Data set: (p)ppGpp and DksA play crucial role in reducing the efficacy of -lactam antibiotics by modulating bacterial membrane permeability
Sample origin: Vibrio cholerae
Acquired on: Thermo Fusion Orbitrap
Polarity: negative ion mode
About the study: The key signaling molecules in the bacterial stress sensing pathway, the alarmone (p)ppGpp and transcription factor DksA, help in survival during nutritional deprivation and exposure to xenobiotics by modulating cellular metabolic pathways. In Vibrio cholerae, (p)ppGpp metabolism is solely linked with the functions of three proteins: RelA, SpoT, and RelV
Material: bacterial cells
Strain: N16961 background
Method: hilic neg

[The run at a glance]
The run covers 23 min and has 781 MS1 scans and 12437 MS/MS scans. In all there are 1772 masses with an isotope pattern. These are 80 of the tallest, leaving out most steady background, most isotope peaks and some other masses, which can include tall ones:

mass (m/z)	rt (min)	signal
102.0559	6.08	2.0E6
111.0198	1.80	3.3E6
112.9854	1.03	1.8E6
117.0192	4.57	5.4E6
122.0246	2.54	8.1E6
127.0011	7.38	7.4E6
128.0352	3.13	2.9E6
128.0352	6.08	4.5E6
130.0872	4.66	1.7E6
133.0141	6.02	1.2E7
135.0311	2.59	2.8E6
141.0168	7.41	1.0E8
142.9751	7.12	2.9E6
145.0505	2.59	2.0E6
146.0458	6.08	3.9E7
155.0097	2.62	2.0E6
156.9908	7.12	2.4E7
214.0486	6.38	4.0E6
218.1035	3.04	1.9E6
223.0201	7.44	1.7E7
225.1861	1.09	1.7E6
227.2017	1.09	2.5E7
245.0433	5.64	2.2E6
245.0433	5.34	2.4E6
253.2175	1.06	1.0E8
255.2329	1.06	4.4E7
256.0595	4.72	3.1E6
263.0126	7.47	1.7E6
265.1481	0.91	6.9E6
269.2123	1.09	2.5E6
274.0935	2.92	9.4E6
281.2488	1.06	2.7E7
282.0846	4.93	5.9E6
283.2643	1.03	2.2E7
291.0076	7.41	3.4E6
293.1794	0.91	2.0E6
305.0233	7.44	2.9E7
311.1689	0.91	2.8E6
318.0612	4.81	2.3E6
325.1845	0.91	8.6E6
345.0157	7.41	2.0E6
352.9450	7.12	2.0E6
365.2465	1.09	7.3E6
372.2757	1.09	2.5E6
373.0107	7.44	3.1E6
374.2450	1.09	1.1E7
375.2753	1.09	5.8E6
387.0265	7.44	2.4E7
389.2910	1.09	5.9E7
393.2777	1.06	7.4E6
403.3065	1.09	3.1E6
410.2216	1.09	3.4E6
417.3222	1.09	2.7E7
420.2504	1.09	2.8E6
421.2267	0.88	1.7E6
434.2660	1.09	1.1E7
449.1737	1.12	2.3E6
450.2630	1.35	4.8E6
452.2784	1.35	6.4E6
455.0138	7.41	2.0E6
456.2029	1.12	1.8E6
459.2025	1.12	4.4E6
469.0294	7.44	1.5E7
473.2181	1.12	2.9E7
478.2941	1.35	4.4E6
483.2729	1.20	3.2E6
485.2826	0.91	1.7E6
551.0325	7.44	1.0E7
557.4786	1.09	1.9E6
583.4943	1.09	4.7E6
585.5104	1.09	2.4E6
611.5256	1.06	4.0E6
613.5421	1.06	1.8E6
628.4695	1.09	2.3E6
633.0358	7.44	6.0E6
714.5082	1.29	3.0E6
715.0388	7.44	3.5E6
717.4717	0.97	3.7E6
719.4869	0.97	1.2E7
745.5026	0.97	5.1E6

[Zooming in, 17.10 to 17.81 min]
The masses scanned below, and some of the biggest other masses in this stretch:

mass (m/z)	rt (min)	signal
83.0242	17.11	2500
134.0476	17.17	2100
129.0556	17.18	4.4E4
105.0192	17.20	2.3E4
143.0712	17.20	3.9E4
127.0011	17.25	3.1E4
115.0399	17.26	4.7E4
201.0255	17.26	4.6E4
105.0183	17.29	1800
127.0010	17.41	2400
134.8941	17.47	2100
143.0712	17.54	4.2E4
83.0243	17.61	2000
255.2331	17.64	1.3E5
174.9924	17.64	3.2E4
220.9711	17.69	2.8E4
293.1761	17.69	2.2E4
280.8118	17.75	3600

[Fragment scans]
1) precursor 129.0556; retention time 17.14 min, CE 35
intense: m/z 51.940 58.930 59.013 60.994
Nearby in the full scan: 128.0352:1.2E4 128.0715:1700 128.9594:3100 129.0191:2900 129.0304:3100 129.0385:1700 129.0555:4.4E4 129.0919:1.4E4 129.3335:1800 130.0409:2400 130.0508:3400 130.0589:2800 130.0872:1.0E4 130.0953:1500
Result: The ion is C6H9O3-.

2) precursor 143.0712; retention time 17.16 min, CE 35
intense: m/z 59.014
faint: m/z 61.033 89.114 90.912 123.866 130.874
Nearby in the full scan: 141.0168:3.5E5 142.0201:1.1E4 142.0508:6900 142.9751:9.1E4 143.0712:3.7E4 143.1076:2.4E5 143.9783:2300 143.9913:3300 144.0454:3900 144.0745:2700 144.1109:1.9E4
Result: The ion is C7H11O3-.
Peaks:
  59.014 = C2H3O2-

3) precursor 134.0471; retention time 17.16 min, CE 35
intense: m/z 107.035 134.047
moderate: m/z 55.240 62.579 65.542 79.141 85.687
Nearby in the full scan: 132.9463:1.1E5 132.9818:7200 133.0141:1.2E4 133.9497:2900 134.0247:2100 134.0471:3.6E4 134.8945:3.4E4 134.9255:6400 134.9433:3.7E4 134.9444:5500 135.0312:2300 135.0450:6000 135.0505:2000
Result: The ion is C5H4N5-. This scan alone may not settle the call. Much of the strong signal is not assigned to this ion.

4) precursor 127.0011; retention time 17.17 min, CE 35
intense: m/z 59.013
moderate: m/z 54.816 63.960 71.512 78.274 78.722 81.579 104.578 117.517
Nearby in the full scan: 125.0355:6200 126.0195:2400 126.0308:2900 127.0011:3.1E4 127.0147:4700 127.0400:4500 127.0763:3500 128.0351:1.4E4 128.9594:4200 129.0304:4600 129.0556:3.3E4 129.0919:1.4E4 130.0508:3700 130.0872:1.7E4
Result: Tentative composition C3H4NaO4-. Another ion of the same compound would help confirm this. Much of the strong signal is not assigned to this ion.

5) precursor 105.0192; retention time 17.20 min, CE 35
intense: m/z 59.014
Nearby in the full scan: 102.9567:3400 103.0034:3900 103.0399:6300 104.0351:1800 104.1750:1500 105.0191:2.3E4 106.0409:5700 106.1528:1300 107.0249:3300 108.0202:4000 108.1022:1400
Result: The ion is C3H5O4-.
Peaks:
  59.014 = C2H3O2-

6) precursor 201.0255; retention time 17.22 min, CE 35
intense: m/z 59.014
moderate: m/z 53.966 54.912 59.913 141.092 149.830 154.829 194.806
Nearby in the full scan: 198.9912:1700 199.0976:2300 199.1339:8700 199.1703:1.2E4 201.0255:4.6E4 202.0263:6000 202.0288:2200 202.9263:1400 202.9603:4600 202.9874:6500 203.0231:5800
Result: Reads as inorganic or metal-containing ion.

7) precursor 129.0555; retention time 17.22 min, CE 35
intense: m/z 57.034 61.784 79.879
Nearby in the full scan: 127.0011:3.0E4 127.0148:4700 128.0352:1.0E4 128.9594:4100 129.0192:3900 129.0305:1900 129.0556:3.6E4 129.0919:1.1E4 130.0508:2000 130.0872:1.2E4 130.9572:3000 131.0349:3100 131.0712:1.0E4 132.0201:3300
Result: The ion is C6H9O3-. This scan alone may not settle the call. Much of the strong signal is not assigned to this ion.

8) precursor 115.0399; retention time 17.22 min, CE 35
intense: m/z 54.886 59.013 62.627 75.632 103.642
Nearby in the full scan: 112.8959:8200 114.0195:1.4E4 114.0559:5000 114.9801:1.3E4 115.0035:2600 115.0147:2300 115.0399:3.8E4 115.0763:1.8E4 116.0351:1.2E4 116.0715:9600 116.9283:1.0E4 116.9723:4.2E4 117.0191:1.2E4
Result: The ion is C5H7O3-. This scan alone may not settle the call. Much of the strong signal is not assigned to this ion.

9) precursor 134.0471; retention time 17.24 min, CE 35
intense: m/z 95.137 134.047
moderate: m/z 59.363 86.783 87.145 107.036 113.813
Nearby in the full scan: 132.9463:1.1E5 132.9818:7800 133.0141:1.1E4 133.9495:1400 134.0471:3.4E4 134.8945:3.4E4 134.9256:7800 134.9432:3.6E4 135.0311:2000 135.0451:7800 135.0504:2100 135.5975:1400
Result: The ion is C5H4N5-. This scan alone may not settle the call. Much of the strong signal is not assigned to this ion.

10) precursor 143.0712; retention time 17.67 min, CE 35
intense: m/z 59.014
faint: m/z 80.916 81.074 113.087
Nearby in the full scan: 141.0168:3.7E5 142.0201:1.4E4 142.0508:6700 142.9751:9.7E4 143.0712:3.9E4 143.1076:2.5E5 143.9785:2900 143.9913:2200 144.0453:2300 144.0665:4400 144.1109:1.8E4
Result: Ion C7H11O3-, likely [M-H]- of C7H12O3; structure open. The spectrum may be mixed.
Peaks:
  59.014 = C2H3O2-

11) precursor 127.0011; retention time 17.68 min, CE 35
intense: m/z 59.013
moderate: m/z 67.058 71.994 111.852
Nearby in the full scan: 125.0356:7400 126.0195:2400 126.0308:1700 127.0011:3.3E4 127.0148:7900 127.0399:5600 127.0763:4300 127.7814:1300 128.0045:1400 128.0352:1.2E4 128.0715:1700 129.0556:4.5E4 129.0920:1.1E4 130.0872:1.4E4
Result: Ion C3H4NaO4-, likely [M+Na-2H]- of C3H6O4; structure open. Another ion of the same compound would help confirm this.
Peaks:
  59.013 = C2H3O2-

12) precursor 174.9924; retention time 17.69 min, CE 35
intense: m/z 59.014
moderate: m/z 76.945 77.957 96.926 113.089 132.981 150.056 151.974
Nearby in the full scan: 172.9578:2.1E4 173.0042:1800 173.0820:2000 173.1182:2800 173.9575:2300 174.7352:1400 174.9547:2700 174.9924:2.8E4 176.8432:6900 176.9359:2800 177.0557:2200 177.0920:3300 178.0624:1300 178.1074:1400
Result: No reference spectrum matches. No confident formula. Losses from the precursor: C2H2O to 132.981.

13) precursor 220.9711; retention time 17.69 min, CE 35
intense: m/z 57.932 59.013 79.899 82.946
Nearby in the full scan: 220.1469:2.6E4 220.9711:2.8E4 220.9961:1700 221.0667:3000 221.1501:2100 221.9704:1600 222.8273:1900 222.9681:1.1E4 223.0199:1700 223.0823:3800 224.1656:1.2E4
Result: Reads as inorganic or metal-containing ion.

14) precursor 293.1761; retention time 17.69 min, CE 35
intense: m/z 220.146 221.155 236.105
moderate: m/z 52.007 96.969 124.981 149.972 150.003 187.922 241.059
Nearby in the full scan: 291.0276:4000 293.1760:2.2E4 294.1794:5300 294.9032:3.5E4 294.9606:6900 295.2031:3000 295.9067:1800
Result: The ion is C17H25O4-. This scan alone may not settle the call.
Peaks:
  220.146 = C14H20O2-•
  221.155 = C14H21O2-
  236.105 = C13H16O4-•

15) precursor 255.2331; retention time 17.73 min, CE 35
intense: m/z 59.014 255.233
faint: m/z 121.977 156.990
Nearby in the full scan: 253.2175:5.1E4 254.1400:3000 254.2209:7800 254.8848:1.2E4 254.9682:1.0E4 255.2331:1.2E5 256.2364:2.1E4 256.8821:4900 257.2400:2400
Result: Ion C16H31O2-, likely [M-H]- of C16H32O2; structure open.
Peaks:
  59.014 = C2H3O2-
  255.233 = C16H31O2- precursor
Candidates for C16H32O2 [M-H]-, with the chance of each:
  0.25 Tetradecyl acetate, CCCCCCCCCCCCCCOC(C)=O
  0.07 tetradecan-2-yl acetate, CCCCCCCCCCCCC(C)OC(C)=O
  0.04 tetradecan-7-yl acetate, CCCCCCCC(CCCCCC)OC(C)=O
  0.04 tetradecan-6-yl acetate, CCCCCCCCC(CCCCC)OC(C)=O
  0.60 something else

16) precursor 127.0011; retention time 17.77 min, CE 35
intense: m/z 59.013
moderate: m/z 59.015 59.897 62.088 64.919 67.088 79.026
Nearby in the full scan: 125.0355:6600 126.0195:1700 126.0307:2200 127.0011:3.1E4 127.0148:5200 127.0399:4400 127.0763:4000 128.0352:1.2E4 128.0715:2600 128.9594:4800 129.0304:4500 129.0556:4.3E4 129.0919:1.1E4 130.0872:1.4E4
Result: The ion is C3H4NaO4-. Another ion of the same compound would help confirm this.

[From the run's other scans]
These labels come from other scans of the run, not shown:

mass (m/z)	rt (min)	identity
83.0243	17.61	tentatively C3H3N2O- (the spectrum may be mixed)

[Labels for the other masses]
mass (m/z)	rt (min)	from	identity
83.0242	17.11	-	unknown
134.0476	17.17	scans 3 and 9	probably C5H4N5- (the spectrum may be mixed)
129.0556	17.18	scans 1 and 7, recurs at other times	probably C6H9O3- (perhaps background, or a peak's tail)
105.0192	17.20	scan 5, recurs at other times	C3H5O4- (perhaps background, or a peak's tail)
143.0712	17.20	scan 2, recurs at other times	C7H11O3- (perhaps background, or a peak's tail)
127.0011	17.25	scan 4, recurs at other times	tentatively C3H4NaO4- (the spectrum may be mixed) (perhaps background, or a peak's tail)
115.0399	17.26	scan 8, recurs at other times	probably C5H7O3- (the spectrum may be mixed) (perhaps background, or a peak's tail)
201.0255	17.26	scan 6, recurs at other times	probably an inorganic or metal-containing ion (perhaps background, or a peak's tail)
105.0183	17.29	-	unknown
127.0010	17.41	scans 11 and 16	probably C3H6O4 [M+Na-2H]-
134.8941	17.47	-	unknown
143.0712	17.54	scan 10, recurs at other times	probably C7H12O3 [M-H]- (the spectrum may be mixed) (perhaps background, or a peak's tail)
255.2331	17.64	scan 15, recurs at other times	probably C16H32O2 [M-H]- (perhaps background, or a peak's tail)
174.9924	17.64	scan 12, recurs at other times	unknown (perhaps background, or a peak's tail)
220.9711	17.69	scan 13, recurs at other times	probably an inorganic or metal-containing ion (perhaps background, or a peak's tail)
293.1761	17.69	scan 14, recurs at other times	probably C17H25O4- (perhaps background, or a peak's tail)
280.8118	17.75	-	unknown